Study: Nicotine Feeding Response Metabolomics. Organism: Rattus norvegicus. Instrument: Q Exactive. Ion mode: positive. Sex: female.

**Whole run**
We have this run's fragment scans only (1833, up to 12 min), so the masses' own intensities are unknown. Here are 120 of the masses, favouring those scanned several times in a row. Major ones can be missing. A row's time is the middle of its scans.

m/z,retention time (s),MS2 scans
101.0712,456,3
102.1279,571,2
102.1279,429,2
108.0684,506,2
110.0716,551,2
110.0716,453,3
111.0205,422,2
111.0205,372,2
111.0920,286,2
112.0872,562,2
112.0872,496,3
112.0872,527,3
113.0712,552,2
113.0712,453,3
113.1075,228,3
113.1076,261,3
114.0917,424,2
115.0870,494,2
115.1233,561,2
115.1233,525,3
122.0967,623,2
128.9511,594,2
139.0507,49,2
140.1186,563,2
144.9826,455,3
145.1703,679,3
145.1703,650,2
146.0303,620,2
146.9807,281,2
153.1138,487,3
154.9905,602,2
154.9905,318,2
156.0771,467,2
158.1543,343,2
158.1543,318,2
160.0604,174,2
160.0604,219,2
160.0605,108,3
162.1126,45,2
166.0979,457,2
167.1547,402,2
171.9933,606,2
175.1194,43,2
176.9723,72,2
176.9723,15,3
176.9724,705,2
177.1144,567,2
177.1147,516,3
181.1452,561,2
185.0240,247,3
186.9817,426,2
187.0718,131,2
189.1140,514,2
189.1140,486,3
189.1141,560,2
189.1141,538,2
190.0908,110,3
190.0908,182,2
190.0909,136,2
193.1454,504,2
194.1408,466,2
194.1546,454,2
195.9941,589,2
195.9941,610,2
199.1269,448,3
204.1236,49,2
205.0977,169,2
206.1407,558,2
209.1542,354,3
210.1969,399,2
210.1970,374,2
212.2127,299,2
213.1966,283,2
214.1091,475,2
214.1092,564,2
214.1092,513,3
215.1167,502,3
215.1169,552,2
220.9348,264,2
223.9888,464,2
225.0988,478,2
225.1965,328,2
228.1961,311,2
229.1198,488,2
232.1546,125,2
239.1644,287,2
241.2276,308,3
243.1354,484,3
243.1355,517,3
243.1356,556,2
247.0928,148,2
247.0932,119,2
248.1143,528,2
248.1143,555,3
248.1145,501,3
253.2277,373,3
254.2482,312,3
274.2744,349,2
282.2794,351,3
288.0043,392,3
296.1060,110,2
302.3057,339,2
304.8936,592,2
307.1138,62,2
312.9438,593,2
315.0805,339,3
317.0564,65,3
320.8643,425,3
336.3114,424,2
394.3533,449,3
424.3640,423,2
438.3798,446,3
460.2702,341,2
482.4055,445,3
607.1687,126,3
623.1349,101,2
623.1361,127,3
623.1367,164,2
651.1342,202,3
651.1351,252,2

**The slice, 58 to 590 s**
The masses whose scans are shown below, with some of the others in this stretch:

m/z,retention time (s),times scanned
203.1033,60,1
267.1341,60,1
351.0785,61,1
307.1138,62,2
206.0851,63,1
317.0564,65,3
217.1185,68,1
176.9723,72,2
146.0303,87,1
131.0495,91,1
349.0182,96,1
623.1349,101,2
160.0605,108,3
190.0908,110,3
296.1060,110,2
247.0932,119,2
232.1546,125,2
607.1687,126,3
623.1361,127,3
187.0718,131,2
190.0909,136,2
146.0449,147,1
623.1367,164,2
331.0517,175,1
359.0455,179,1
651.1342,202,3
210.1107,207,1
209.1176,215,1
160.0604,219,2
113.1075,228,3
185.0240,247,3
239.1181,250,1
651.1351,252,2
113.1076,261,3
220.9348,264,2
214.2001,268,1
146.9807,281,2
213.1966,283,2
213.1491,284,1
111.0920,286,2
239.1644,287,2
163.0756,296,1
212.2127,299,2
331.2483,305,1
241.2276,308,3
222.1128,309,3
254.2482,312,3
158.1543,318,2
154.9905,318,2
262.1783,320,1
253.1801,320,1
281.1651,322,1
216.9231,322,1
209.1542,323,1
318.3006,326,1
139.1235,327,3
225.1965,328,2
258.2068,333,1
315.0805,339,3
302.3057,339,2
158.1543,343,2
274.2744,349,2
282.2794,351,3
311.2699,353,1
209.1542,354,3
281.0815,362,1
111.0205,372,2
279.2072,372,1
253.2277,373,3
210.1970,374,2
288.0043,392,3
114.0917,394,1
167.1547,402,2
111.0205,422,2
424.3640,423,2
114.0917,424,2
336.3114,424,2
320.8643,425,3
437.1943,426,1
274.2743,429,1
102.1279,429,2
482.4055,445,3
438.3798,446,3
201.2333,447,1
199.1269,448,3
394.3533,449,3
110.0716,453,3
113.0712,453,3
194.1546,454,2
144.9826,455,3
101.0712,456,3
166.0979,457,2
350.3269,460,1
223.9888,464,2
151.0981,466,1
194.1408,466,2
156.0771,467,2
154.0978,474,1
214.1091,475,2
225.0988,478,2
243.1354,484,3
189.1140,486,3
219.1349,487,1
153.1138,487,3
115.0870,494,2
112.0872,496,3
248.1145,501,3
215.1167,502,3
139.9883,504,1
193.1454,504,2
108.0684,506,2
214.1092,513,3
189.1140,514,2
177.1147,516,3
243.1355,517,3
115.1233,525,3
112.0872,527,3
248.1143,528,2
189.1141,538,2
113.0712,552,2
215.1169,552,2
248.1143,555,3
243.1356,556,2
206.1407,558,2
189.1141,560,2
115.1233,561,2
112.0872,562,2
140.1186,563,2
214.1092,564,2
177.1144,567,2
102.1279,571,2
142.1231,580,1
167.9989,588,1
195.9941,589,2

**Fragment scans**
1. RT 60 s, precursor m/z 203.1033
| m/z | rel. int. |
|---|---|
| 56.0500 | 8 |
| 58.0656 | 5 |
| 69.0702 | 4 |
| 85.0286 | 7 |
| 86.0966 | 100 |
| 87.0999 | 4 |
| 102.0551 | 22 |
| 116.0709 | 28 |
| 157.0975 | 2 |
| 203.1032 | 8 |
Tentative composition C8H15N2O4+. (p = 0.78).
Peak formulas, by exact mass:
- 56.0500 C3H6N+ (loss of C5H9NO4)
- 58.0656 C3H8N+ (loss of C5H7NO4)
- 85.0286 C4H5O2+ (loss of C4H10N2O2)
- 86.0966 C5H12N+ (loss of C3H3NO4)
- 102.0551 C4H8NO2+ (loss of C4H7NO2)
- 116.0709 C5H10NO2+ (loss of C3H5NO2)
- 203.1032 precursor

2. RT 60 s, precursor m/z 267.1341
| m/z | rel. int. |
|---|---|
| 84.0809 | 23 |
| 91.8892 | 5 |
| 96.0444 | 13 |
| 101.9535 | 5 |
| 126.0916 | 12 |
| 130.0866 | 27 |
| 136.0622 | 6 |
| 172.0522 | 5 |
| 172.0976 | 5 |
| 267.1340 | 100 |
Tentative composition C13H19N2O4+. This scan alone may not settle the call. (p = 0.76).
Peak formulas, by exact mass:
- 84.0809 C5H10N+ (loss of C8H9NO4)
- 96.0444 C5H6NO+ (loss of C8H13NO3)
- 126.0916 C7H12NO+ (loss of C6H7NO3)
- 130.0866 C6H12NO2+ (loss of C7H7NO2)
- 172.0522 C11H8O2+•
- 172.0976 C8H14NO3+ (loss of C5H5NO)
- 267.1340 precursor

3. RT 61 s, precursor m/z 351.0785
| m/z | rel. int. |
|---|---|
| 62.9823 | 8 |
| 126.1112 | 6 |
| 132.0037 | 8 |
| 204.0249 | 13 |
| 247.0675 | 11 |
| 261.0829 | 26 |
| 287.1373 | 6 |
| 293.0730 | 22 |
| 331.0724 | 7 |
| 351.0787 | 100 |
Losses from the precursor: HF to 331.0724. Candidate ion formulas, none certain: C10H15N4O10+ 0.14. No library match.

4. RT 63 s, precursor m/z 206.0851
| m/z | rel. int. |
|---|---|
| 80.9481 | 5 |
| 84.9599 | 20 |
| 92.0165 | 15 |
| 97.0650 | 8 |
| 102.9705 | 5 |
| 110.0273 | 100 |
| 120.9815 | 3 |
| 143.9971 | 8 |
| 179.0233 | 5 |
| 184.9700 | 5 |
Ion C8H16NO3S+, likely [M+H]+ of C8H15NO3S; structure open. (p = 0.80).
Peak formulas, by exact mass:
- 92.0165 C2H6NOS+ (loss of C6H10O2)
- 97.0650 C6H9O+ (loss of C2H7NO2S)
- 110.0273 C2H8NO2S+ (loss of C6H8O)

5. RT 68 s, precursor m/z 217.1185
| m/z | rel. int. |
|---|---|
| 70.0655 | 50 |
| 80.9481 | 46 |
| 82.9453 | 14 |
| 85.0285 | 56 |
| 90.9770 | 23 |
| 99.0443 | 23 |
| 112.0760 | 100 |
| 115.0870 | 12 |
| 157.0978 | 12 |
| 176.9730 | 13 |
[M+H]+ of C9H16N2O4; best candidate, uncertain: 2,5-Bis(acetylamino)pentanoic acid, CC(=O)NCCCC(NC(C)=O)C(=O)O. (p = 0.53). Class: Carboxylic acids and derivatives.
Peak formulas, by exact mass:
- 70.0655 C4H8N+ (loss of C5H9NO4)
- 85.0285 C4H5O2+ (loss of C5H12N2O2)
- 99.0443 C5H7O2+ (loss of C4H10N2O2)
- 112.0760 C6H10NO+ (loss of C3H7NO3)
- 115.0870 C5H11N2O+ (loss of C4H6O3)
- 157.0978 C7H13N2O2+ (loss of C2H4O2)
Ranked candidates for C9H16N2O4 [M+H]+:
- 2,5-Bis(acetylamino)pentanoic acid, CC(=O)NCCCC(NC(C)=O)C(=O)O: 0.53
- something else: 0.47

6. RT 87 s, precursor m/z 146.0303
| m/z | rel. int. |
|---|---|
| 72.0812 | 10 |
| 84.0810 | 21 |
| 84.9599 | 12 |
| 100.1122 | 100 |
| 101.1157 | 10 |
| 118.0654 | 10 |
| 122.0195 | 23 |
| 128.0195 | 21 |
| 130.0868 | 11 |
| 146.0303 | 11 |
Losses from the precursor: H2O to 128.0195. No formula scored well. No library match.

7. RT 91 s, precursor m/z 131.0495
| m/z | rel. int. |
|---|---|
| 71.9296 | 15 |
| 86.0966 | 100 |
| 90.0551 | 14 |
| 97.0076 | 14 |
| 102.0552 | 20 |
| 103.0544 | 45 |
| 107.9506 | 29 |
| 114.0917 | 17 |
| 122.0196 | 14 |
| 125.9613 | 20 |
Losses from the precursor: CO to 103.0544. Small ions: 103.0544 C8H7+. No formula scored well. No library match.

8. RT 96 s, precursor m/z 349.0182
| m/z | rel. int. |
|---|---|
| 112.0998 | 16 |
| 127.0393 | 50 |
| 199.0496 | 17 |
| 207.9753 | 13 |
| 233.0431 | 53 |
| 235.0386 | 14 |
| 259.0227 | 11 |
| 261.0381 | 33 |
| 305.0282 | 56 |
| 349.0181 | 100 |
Losses from the precursor: CO2 to 305.0282. Small ions: 127.0393 C6H7O3+. No formula scored well. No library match.

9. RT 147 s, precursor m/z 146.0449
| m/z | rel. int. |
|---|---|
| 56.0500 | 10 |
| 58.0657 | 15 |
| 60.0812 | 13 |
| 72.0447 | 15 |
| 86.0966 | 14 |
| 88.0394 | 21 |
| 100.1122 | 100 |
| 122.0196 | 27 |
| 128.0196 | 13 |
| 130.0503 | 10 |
Losses from the precursor: C2H2O3 to 72.0447. Small ions: 130.0503 C5H8NO3+, 88.0394 C3H6NO2+, 72.0447 C3H6NO+, 58.0657 C3H8N+, 56.0500 C3H6N+. No formula scored well. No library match.

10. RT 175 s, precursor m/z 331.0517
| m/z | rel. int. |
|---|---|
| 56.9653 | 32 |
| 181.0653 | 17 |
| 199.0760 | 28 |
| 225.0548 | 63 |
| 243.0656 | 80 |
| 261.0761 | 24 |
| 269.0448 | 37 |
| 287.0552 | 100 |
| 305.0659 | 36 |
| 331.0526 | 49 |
Reads as calcium adduct ion (CaC15H15O6+). (p = 0.77)

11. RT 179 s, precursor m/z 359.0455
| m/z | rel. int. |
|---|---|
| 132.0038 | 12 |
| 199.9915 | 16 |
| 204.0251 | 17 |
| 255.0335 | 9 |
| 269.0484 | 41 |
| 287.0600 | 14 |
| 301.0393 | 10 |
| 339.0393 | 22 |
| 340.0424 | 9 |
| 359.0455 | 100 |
Losses from the precursor: HF to 339.0393. No formula scored well. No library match.

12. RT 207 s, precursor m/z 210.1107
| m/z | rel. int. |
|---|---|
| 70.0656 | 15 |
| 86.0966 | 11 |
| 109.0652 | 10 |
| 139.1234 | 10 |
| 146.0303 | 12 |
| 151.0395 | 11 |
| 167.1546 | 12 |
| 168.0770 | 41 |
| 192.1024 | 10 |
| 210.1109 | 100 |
Ion formula C9H17NNaO3+; adduct and structure open. Another ion of the same compound would help confirm this. (p = 0.94).
Peak formulas, by exact mass:
- 70.0656 C4H8N+ (loss of C5H9NaO3)
- 86.0966 C5H12N+ (loss of C4H5NaO3)
- 109.0652 C7H9O+
- 210.1109 precursor

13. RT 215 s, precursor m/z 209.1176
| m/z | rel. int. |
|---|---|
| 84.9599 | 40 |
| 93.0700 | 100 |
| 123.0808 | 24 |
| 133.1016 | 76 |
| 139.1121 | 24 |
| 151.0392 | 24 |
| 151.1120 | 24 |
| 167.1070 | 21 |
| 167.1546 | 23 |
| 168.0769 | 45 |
Ion formula C12H17O3+; adduct and structure open. (p = 0.99).
Peak formulas, by exact mass:
- 93.0700 C7H9+ (loss of C5H8O3)
- 123.0808 C8H11O+ (loss of C4H6O2)
- 133.1016 C10H13+ (loss of C2H4O3)
- 139.1121 C9H15O+ (loss of C3H2O2)
- 151.0392 C8H7O3+ (loss of C4H10)
- 151.1120 C10H15O+ (loss of C2H2O2)
- 167.1070 C10H15O2+ (loss of C2H2O)

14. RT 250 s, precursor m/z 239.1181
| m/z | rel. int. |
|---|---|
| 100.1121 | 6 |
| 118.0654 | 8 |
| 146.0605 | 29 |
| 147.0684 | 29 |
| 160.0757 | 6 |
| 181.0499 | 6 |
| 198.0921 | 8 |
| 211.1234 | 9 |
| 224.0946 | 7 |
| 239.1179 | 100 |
Ion C15H15N2O+, likely [M+H]+ of C15H14N2O; structure open. (p = 0.88).
Peak formulas, by exact mass:
- 118.0654 C8H8N+ (loss of C7H7NO)
- 146.0605 C9H8NO+ (loss of C6H7N)
- 147.0684 C9H9NO+•
- 160.0757 C10H10NO+ (loss of C5H5N)
- 198.0921 C13H12NO+ (loss of C2H3N)
- 211.1234 C14H15N2+ (loss of CO)
- 224.0946 C14H12N2O+•
- 239.1179 precursor
Ranked candidates for C15H14N2O [M+H]+:
- 1-methyl-3-(pyridin-4-ylmethyl)-3H-indol-2-one, CN1C(=O)C(Cc2ccncc2)c2ccccc21: 0.10
- 1-methyl-3-(pyridin-3-ylmethyl)-3H-indol-2-one, CN1C(=O)C(Cc2cccnc2)c2ccccc21: 0.03
- something else: 0.87

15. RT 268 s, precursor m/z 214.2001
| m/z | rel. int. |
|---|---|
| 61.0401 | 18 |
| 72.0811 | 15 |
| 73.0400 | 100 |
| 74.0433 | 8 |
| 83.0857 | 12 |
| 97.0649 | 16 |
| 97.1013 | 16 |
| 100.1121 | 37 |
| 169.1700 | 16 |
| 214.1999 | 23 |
No formula scored well. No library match.

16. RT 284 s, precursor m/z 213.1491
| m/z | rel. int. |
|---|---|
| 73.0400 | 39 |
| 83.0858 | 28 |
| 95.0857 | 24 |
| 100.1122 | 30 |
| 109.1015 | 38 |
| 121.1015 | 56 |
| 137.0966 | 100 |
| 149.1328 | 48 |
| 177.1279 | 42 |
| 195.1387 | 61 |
Ion C12H21O3+, likely [M+H]+ of C12H20O3; structure open. (p = 0.96).
Peak formulas, by exact mass:
- 83.0858 C6H11+ (loss of C6H10O3)
- 95.0857 C7H11+ (loss of C5H10O3)
- 109.1015 C8H13+ (loss of C4H8O3)
- 121.1015 C9H13+ (loss of C3H8O3)
- 137.0966 C9H13O+ (loss of C3H8O2)
- 149.1328 C11H17+ (loss of CH2O2 + H2O)
- 177.1279 C12H17O+ (loss of 2 H2O)
- 195.1387 C12H19O2+ (loss of H2O)

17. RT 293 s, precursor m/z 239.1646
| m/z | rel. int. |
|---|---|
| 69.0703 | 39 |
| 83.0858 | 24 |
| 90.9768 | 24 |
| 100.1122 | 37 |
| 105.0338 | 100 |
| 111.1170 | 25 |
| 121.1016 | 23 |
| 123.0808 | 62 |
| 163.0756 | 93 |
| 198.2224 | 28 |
Ion formula C14H23O3+; adduct and structure open. (p = 0.92).
Peak formulas, by exact mass:
- 69.0703 C5H9+ (loss of C9H14O3)
- 83.0858 C6H11+ (loss of C8H12O3)
- 105.0338 C7H5O+
- 111.1170 C8H15+ (loss of C6H8O3)
- 121.1016 C9H13+ (loss of C5H10O3)
- 123.0808 C8H11O+ (loss of C6H12O2)
Ranked candidates for C14H22O3 [M+H]+:
- geranyl acetoacetate, CC(=O)CC(=O)OCC=C(C)CCC=C(C)C: 0.08
- C=CC1C2COC(C)(C)OC2CC(=O)C1(C)C: 0.07
- 2-[(3S,4R)-4-methyl-2-oxo-3-(3-oxobutyl)cyclohexyl]propanal, CC(=O)CCC1C(=O)C(C(C)C=O)CCC1C: 0.05
- something else: 0.80

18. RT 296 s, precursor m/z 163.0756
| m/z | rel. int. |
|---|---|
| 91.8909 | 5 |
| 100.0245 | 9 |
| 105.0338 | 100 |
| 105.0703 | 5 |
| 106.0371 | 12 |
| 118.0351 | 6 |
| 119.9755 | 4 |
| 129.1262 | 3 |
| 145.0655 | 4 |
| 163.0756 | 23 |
Ion formula C10H11O2+; adduct and structure open. (p = 1.00).
Peak formulas, by exact mass:
- 105.0338 C7H5O+ (loss of C3H6O)
- 105.0703 C8H9+ (loss of C2H2O2)
- 163.0756 precursor
Ranked candidates for C10H10O2 [M+H]+:
- Benzoylacetone, CC(=O)CC(=O)c1ccccc1: 0.24
- Allyl benzoate, C=CCOC(=O)c1ccccc1: 0.10
- something else: 0.66

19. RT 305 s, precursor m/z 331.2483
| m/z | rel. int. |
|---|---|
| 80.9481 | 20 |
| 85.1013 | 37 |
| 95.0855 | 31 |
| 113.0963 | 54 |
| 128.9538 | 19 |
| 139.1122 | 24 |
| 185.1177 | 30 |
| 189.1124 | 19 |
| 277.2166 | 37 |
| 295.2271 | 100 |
Ion C18H35O5+, likely [M+H]+ of C18H34O5; structure open. (p = 0.94).
Peak formulas, by exact mass:
- 85.1013 C6H13+
- 95.0855 C7H11+
- 113.0963 C7H13O+
- 139.1122 C9H15O+ (loss of C9H20O4)
- 185.1177 C10H17O3+ (loss of C8H18O2)
- 189.1124 C9H17O4+ (loss of C9H18O)
- 277.2166 C18H29O2+ (loss of 3 H2O)
- 295.2271 C18H31O3+ (loss of 2 H2O)

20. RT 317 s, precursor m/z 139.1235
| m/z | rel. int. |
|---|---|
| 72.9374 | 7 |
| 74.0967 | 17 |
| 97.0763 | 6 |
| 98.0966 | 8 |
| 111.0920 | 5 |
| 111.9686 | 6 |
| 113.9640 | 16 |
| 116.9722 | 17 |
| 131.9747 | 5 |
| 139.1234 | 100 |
Tentative composition C8H15N2+. The call may need more than this one scan.

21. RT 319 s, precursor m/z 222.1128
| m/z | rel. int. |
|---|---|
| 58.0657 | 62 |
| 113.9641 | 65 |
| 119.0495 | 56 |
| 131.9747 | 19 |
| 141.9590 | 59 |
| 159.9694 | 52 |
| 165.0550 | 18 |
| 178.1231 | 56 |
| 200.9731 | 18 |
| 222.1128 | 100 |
Tentative composition C12H16NO3+.

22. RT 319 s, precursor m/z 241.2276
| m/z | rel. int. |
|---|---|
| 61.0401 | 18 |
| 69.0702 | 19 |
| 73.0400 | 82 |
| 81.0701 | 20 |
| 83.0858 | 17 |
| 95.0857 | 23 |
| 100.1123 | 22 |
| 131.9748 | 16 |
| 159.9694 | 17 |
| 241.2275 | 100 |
Tentative composition C14H29N2O+. This scan alone may not settle the call. (p = 0.75).
Peak formulas, by exact mass:
- 69.0702 C5H9+ (loss of C9H20N2O)
- 73.0400 C2H5N2O+ (loss of C12H24)
- 81.0701 C6H9+ (loss of C8H20N2O)
- 83.0858 C6H11+ (loss of C8H18N2O)
- 95.0857 C7H11+ (loss of C7H18N2O)
- 100.1123 C6H14N+ (loss of C8H15NO)
- 241.2275 precursor

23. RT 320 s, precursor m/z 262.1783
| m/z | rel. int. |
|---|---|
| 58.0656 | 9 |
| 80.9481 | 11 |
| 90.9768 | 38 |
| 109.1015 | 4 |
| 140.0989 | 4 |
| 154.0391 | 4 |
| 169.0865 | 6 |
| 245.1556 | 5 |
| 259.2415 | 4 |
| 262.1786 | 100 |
Reads as inorganic or metal-containing ion. This scan alone may not settle the call. (p = 0.78)

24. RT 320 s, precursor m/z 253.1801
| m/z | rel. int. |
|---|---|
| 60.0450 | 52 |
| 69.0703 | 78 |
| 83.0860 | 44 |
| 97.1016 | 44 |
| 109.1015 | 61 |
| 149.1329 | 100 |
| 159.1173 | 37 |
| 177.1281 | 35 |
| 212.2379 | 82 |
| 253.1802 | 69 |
Ion formula C15H25O3+; adduct and structure open. (p = 0.97).
Peak formulas, by exact mass:
- 69.0703 C5H9+ (loss of C10H16O3)
- 83.0860 C6H11+ (loss of C9H14O3)
- 97.1016 C7H13+ (loss of C8H12O3)
- 109.1015 C8H13+ (loss of C7H12O3)
- 149.1329 C11H17+ (loss of C4H8O3)
- 159.1173 C12H15+
- 177.1281 C12H17O+ (loss of C3H8O2)
- 253.1802 precursor

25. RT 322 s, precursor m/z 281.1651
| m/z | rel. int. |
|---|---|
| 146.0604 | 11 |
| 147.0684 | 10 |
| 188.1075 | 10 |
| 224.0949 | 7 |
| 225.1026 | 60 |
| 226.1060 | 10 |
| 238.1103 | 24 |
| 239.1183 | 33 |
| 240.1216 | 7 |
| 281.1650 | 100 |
Tentative composition C18H21N2O+. (p = 0.73).
Peak formulas, by exact mass:
- 146.0604 C9H8NO+ (loss of C9H13N)
- 147.0684 C9H9NO+•
- 188.1075 C12H14NO+ (loss of C6H7N)
- 224.0949 C14H12N2O+•
- 225.1026 C14H13N2O+ (loss of C4H8)
- 238.1103 C15H14N2O+•
- 239.1183 C15H15N2O+ (loss of C3H6)
- 281.1650 precursor

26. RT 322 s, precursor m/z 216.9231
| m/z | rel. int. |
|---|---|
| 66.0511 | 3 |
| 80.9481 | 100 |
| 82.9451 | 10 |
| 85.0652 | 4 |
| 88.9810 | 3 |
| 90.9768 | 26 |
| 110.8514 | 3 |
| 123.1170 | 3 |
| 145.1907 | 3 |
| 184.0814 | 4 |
Reads as salt cluster ion (C2O2ClF3Na3+). (p = 0.97)

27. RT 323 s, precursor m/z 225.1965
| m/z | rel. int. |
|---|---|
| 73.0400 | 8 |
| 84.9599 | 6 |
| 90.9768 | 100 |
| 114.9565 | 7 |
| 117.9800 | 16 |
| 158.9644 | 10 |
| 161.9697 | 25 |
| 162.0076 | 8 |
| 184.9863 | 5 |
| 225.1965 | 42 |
Tentative composition C13H25N2O+. The call may need more than this one scan. Some main peaks are unassigned, so the spectrum may be mixed.

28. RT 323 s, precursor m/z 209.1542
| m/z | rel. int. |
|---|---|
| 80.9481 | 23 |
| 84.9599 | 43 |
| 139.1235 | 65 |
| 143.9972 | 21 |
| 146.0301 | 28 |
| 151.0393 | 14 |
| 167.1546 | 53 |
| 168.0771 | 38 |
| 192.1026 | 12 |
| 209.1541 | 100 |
Ion formula C13H21O2+; adduct and structure open. This scan alone may not settle the call. Some main peaks are unassigned, so the spectrum may be mixed.

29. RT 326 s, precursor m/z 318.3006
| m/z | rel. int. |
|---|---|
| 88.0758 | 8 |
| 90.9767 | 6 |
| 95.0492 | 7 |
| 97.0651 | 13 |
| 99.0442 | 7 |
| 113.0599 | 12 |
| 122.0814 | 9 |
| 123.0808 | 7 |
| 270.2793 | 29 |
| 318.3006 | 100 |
Tentative composition C18H40NO3+. (p = 0.83).
Peak formulas, by exact mass:
- 88.0758 C4H10NO+
- 95.0492 C6H7O+
- 97.0651 C6H9O+
- 99.0442 C5H7O2+
- 113.0599 C6H9O2+
- 122.0814 C4H12NO3+ (loss of C14H28)
- 123.0808 C8H11O+
- 270.2793 C17H36NO+ (loss of CH4O2)
- 318.3006 precursor

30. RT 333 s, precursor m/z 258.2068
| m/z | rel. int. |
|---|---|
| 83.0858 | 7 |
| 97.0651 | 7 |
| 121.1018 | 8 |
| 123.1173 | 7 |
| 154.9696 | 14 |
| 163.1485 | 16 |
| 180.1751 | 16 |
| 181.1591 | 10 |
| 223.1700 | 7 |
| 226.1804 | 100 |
Ion C14H28NO3+, likely [M+H]+ of C14H27NO3; structure open. (p = 0.94).
Peak formulas, by exact mass:
- 83.0858 C6H11+ (loss of C8H17NO3)
- 97.0651 C6H9O+ (loss of C8H19NO2)
- 121.1018 C9H13+
- 123.1173 C9H15+ (loss of C5H13NO3)
- 163.1485 C12H19+
- 180.1751 C12H22N+ (loss of C2H6O3)
- 181.1591 C12H21O+ (loss of C2H7NO2)
- 223.1700 C14H23O2+ (loss of H2O + NH3)
- 226.1804 C13H24NO2+ (loss of CH4O)
Ranked candidates for C14H27NO3 [M+H]+:
- COC(=O)CCCCCCCCCCCC(N)=O (in silico): 0.09
- 14-amino-14-oxotetradecanoic acid, NC(=O)CCCCCCCCCCCCC(=O)O (in silico): 0.03
- something else: 0.88

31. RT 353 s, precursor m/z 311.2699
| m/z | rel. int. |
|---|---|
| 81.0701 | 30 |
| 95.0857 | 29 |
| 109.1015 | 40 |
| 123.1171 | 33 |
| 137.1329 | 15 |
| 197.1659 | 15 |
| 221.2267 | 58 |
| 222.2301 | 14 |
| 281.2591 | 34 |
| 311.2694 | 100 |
Ion formula C18H35N2O2+; adduct and structure open. (p = 0.96).
Peak formulas, by exact mass:
- 81.0701 C6H9+
- 95.0857 C7H11+
- 109.1015 C8H13+
- 123.1171 C9H15+ (loss of C9H20N2O2)
- 137.1329 C10H17+ (loss of C8H18N2O2)
- 197.1659 C11H21N2O+ (loss of C7H14O)
- 221.2267 C16H29+ (loss of C2H6N2O2)
- 281.2591 C17H33N2O+ (loss of CH2O)
- 311.2694 precursor

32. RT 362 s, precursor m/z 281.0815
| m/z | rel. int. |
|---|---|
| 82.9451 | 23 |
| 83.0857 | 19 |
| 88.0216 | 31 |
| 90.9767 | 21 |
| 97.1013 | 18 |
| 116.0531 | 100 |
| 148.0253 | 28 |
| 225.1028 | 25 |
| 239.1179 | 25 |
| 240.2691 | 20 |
Ion C10H21N2OS3+, likely [M+H]+ of C10H20N2OS3; structure open. (p = 0.86).
Peak formulas, by exact mass:
- 83.0857 C6H11+ (loss of C4H10N2OS3)
- 88.0216 C3H6NS+ (loss of C7H15NOS2)
- 97.1013 C7H13+ (loss of C3H8N2OS3)
- 116.0531 C5H10NS+ (loss of C5H11NOS2)
- 148.0253 C5H10NS2+ (loss of C5H11NOS)
Ranked candidates for C10H20N2OS3 [M+H]+:
- S-(diethylcarbamothioylsulfanyl) N,N-diethylcarbamothioate, CCN(CC)C(=O)SSC(=S)N(CC)CC: 0.31
- CCN(CC)C(=S)SC(=S)N(CC)CCO (in silico): 0.03
- something else: 0.66

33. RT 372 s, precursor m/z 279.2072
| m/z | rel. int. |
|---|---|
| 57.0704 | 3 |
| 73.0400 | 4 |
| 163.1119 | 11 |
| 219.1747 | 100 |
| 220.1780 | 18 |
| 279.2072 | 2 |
Ion C16H27N2O2+, likely [M+H]+ of C16H26N2O2; structure open. (p = 0.99).
Peak formulas, by exact mass:
- 73.0400 C2H5N2O+
- 163.1119 C11H15O+ (loss of C5H12N2O)
- 219.1747 C15H23O+ (loss of CH4N2O)
- 279.2072 precursor

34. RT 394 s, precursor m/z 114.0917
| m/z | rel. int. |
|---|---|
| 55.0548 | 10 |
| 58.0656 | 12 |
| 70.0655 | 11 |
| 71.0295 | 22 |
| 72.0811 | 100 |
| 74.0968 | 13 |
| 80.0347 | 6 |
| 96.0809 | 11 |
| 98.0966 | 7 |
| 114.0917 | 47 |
Ion C6H12NO+, likely [M+H]+ of C6H11NO; structure open. (p = 0.87).
Peak formulas, by exact mass:
- 55.0548 C4H7+ (loss of C2H5NO)
- 58.0656 C3H8N+ (loss of C3H4O)
- 70.0655 C4H8N+ (loss of C2H4O)
- 72.0811 C4H10N+ (loss of C2H2O)
- 96.0809 C6H10N+ (loss of H2O)
- 114.0917 precursor
Ranked candidates for C6H11NO [M+H]+:
- 3-iminohexan-2-one, CCCC(=N)C(C)=O: 0.08
- 2-Acetylpyrrolidine, CC(=O)C1CCCN1: 0.05
- 5-iminohexan-2-one, CC(=N)CCC(C)=O: 0.03
- something else: 0.84

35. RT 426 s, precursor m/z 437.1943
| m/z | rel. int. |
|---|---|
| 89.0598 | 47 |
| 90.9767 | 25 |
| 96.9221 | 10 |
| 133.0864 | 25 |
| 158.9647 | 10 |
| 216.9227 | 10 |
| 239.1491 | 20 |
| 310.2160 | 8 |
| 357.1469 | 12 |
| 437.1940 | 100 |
Tentative composition C24H30NaO6+. This scan alone may not settle the call.

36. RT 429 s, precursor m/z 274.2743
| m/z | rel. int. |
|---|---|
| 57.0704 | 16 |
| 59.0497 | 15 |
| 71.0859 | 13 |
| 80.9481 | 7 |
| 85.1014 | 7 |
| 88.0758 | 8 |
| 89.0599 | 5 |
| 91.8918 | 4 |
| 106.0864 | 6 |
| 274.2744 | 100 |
Ion formula C16H36NO2+; adduct and structure open. (p = 1.00).
Peak formulas, by exact mass:
- 57.0704 C4H9+
- 59.0497 C3H7O+
- 71.0859 C5H11+
- 85.1014 C6H13+ (loss of C10H23NO2)
- 88.0758 C4H10NO+ (loss of C12H26O)
- 106.0864 C4H12NO2+ (loss of C12H24)
- 274.2744 precursor

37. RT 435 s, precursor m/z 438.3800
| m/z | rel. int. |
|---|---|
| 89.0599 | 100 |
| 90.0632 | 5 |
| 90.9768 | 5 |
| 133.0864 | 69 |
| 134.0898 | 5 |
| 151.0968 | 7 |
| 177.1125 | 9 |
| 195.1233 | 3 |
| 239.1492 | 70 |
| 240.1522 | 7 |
Ion C23H52NO6+, likely [M+NH4]+ of C23H48O6; structure open. (p = 0.90). Class: Organooxygen compounds.
Peak formulas, by exact mass:
- 151.0968 C6H15O4+
- 239.1492 C10H23O6+ (loss of C13H29N)
Ranked candidates for C23H48O6 [M+NH4]+:
- 2-[2-[2-[2-(2-tridecoxyethoxy)ethoxy]ethoxy]ethoxy]ethanol, CCCCCCCCCCCCCOCCOCCOCCOCCOCCO: 0.13
- CCCCCCCCCCCC(C)OCCOCCOCCOCCOCCO (in silico): 0.08
- CCCCCCCC(CCCCC)OCCOCCOCCOCCOCCO: 0.03
- something else: 0.76

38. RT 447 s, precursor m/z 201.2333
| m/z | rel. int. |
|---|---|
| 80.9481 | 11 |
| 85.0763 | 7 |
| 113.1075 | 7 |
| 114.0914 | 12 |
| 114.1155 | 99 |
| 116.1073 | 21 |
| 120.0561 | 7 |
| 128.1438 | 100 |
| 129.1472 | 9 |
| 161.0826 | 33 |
Ion C12H29N2+, likely [M+H]+ of C12H28N2; structure open.

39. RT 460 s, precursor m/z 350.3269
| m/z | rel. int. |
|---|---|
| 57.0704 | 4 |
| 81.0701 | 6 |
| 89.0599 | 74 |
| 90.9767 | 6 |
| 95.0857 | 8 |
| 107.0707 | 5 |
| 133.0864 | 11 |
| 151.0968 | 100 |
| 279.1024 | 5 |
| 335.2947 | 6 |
Ion C19H44NO4+, likely [M+NH4]+ of C19H40O4; structure open. (p = 0.94).
Peak formulas, by exact mass:
- 57.0704 C4H9+
- 81.0701 C6H9+
- 95.0857 C7H11+
- 107.0707 C4H11O3+
- 151.0968 C6H15O4+ (loss of C13H29N)
Ranked candidates for C19H40O4 [M+NH4]+:
- 2-[2-(2-tridecoxyethoxy)ethoxy]ethanol, CCCCCCCCCCCCCOCCOCCOCCO: 0.50
- 2-[2-(2-tridecan-2-yloxyethoxy)ethoxy]ethanol, CCCCCCCCCCCC(C)OCCOCCOCCO: 0.09
- something else: 0.41

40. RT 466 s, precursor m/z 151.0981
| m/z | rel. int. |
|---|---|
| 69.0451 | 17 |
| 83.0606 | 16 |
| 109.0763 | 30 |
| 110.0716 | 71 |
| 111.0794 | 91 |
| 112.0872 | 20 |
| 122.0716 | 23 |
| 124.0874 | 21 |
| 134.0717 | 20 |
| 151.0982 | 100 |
Ion formula C7H11N4+; adduct and structure open. (p = 0.99).
Peak formulas, by exact mass:
- 69.0451 C3H5N2+ (loss of C4H6N2)
- 83.0606 C4H7N2+ (loss of C3H4N2)
- 109.0763 C6H9N2+ (loss of CH2N2)
- 110.0716 C5H8N3+ (loss of C2H3N)
- 112.0872 C5H10N3+ (loss of C2HN)
- 122.0716 C6H8N3+ (loss of CH3N)
- 124.0874 C6H10N3+ (loss of HCN)
- 134.0717 C7H8N3+ (loss of NH3)
- 151.0982 precursor

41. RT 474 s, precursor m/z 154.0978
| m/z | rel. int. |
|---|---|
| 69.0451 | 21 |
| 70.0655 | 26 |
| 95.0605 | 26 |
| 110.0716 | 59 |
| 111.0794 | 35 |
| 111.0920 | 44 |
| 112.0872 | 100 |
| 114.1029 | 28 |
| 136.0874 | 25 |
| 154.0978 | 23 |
Ion formula C7H12N3O+; adduct and structure open. (p = 1.00).
Peak formulas, by exact mass:
- 69.0451 C3H5N2+ (loss of C4H7NO)
- 70.0655 C4H8N+ (loss of C3H4N2O)
- 95.0605 C5H7N2+ (loss of C2H5NO)
- 110.0716 C5H8N3+ (loss of C2H4O)
- 111.0920 C6H11N2+ (loss of HNCO)
- 112.0872 C5H10N3+ (loss of C2H2O)
- 136.0874 C7H10N3+ (loss of H2O)
- 154.0978 precursor

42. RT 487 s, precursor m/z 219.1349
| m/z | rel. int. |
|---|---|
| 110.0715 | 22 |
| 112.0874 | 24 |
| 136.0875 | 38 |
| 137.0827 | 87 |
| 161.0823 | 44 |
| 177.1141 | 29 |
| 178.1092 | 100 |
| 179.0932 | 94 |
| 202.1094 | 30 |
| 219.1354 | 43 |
Ion formula C10H15N6+; adduct and structure open. (p = 0.97).
Peak formulas, by exact mass:
- 110.0715 C5H8N3+ (loss of C5H7N3)
- 112.0874 C5H10N3+ (loss of C5H5N3)
- 136.0875 C7H10N3+ (loss of C3H5N3)
- 137.0827 C6H9N4+ (loss of C4H6N2)
- 161.0823 C8H9N4+ (loss of C2H6N2)
- 178.1092 C8H12N5+ (loss of C2H3N)
- 202.1094 C10H12N5+ (loss of NH3)
- 219.1354 precursor

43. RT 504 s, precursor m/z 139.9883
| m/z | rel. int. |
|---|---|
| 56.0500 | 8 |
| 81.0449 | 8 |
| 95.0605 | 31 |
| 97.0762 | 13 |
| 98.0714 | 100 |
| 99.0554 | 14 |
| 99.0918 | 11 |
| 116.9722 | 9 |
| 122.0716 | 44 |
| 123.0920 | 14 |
No formula scored well. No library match.

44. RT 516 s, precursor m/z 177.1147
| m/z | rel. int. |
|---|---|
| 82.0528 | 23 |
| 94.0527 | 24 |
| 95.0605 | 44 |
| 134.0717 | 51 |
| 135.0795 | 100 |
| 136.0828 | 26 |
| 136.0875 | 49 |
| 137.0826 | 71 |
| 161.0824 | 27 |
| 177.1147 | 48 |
Ion formula C9H13N4+; adduct and structure open. (p = 0.91).
Peak formulas, by exact mass:
- 94.0527 C5H6N2+•
- 95.0605 C5H7N2+ (loss of C4H6N2)
- 134.0717 C7H8N3+ (loss of C2H5N)
- 135.0795 C7H9N3+•
- 136.0875 C7H10N3+ (loss of C2H3N)
- 137.0826 C6H9N4+ (loss of C3H4)
- 161.0824 C8H9N4+ (loss of CH4)
- 177.1147 precursor

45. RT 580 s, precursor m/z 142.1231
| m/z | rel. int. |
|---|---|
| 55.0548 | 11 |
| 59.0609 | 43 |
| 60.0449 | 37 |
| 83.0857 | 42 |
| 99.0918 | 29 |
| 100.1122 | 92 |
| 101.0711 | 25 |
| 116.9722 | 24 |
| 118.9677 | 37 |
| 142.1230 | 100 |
Ion formula C8H16NO+; adduct and structure open. (p = 0.94).
Peak formulas, by exact mass:
- 55.0548 C4H7+ (loss of C4H9NO)
- 60.0449 C2H6NO+ (loss of C6H10)
- 83.0857 C6H11+ (loss of C2H5NO)
- 100.1122 C6H14N+ (loss of C2H2O)
- 142.1230 precursor
Ranked candidates for C8H15NO [M+H]+:
- N-Cyclohexylacetamide, CC(=O)NC1CCCCC1: 0.18
- something else: 0.82

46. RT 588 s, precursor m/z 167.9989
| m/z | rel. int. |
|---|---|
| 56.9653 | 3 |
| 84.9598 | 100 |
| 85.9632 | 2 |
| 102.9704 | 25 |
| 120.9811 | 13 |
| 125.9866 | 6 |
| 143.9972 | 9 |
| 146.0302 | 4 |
Reads as inorganic or metal-containing ion. (p = 0.80)

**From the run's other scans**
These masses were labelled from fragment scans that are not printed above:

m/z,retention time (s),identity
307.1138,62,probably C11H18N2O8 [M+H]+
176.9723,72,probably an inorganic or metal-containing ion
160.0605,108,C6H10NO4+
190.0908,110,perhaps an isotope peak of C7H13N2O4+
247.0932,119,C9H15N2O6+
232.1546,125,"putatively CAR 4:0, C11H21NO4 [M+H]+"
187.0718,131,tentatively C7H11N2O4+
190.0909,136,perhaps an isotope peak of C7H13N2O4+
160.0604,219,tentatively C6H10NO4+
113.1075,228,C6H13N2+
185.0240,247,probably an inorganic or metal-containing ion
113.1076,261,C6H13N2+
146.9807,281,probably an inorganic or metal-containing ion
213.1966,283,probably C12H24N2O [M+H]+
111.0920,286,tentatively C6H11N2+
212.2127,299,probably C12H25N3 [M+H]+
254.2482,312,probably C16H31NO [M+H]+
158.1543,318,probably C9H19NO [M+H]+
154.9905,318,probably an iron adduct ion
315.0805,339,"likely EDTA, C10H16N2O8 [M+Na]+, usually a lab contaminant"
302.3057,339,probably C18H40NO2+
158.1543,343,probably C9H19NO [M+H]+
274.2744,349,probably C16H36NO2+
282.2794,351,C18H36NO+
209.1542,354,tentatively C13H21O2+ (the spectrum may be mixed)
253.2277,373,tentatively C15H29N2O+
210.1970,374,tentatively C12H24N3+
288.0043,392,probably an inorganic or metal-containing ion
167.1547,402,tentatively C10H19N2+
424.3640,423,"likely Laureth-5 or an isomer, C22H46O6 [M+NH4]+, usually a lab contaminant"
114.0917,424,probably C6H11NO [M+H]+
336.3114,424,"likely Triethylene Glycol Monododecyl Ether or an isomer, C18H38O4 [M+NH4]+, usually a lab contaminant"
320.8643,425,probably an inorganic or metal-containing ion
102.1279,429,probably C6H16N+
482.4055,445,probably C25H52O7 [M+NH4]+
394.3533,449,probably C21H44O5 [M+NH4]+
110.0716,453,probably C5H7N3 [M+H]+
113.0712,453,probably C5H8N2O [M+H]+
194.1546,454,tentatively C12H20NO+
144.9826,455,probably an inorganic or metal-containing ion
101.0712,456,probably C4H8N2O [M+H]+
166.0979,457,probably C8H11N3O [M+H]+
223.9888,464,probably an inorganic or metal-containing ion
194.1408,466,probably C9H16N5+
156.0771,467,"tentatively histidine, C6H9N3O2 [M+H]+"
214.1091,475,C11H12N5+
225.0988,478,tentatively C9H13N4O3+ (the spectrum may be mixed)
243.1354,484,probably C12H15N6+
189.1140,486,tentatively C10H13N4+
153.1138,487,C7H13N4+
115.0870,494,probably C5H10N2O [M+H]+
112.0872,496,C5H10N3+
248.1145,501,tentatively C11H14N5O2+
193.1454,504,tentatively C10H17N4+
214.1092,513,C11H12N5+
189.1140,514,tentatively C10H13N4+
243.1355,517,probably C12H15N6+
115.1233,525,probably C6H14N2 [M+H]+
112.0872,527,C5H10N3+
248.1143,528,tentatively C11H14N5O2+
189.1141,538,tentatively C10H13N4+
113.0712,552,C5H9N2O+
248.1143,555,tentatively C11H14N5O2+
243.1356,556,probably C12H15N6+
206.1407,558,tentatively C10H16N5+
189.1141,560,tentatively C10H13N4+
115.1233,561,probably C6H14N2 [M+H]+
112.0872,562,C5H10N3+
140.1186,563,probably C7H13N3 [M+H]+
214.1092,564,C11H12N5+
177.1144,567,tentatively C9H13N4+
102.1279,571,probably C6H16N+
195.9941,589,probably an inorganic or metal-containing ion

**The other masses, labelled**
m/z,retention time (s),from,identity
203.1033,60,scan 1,tentatively C8H15N2O4+
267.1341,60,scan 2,tentatively C13H19N2O4+
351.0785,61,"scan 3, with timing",probably [M+2Na-H]+ of the molecule that gives 307.1138 (C11H18N2O8)
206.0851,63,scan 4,probably C8H15NO3S [M+H]+
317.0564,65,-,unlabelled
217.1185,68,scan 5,"tentatively 2,5-Bis(acetylamino)pentanoic acid, C9H16N2O4 [M+H]+"
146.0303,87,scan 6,unlabelled
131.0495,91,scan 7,unlabelled
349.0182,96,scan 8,unlabelled
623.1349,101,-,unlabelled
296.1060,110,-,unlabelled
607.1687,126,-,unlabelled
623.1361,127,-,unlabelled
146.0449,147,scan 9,unlabelled
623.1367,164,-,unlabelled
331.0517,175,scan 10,probably a calcium adduct ion
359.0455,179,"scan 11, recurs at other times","unlabelled (perhaps background, or a peak's tail)"
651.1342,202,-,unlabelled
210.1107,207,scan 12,probably C9H17NNaO3+
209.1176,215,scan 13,C12H17O3+
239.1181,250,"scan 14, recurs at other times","probably C15H14N2O [M+H]+ (perhaps background, or a peak's tail)"
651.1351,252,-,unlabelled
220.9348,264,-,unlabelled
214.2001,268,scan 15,unlabelled
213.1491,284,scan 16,probably C12H20O3 [M+H]+
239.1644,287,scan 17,C14H23O3+
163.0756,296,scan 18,C10H11O2+
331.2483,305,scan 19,probably C18H34O5 [M+H]+
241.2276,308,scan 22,tentatively C14H29N2O+
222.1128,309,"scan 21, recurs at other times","tentatively C12H16NO3+ (perhaps background, or a peak's tail)"
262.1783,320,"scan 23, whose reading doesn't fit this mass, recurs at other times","unlabelled (perhaps background, or a peak's tail)"
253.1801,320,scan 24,C15H25O3+
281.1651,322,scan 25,tentatively C18H21N2O+
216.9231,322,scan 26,probably a salt cluster ion
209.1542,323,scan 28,probably C13H21O2+ (the spectrum may be mixed)
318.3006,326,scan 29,tentatively C18H40NO3+
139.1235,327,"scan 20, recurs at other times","tentatively C8H15N2+ (perhaps background, or a peak's tail)"
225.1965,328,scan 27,tentatively C13H25N2O+ (the spectrum may be mixed)
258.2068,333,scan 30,probably C14H27NO3 [M+H]+
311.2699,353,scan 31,C18H35N2O2+
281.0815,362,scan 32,probably C10H20N2OS3 [M+H]+
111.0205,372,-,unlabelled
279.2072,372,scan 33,probably C16H26N2O2 [M+H]+
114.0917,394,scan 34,probably C6H11NO [M+H]+
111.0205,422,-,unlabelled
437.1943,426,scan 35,tentatively C24H30NaO6+
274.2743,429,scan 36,C16H36NO2+
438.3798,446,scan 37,probably C23H48O6 [M+NH4]+
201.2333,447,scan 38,probably C12H28N2 [M+H]+
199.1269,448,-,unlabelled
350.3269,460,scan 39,probably C19H40O4 [M+NH4]+
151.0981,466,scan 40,C7H11N4+
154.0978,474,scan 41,C7H12N3O+
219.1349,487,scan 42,C10H15N6+
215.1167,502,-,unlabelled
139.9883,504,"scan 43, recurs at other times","unlabelled (perhaps background, or a peak's tail)"
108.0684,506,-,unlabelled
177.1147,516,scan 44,C9H13N4+
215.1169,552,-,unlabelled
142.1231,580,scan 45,C8H16NO+
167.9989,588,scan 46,probably an inorganic or metal-containing ion

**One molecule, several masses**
- At 62 s, 2 masses probably come from one molecule, C11H18N2O8: 307.1138 [M+H]+ and 351.0785 [M+2Na-H]+.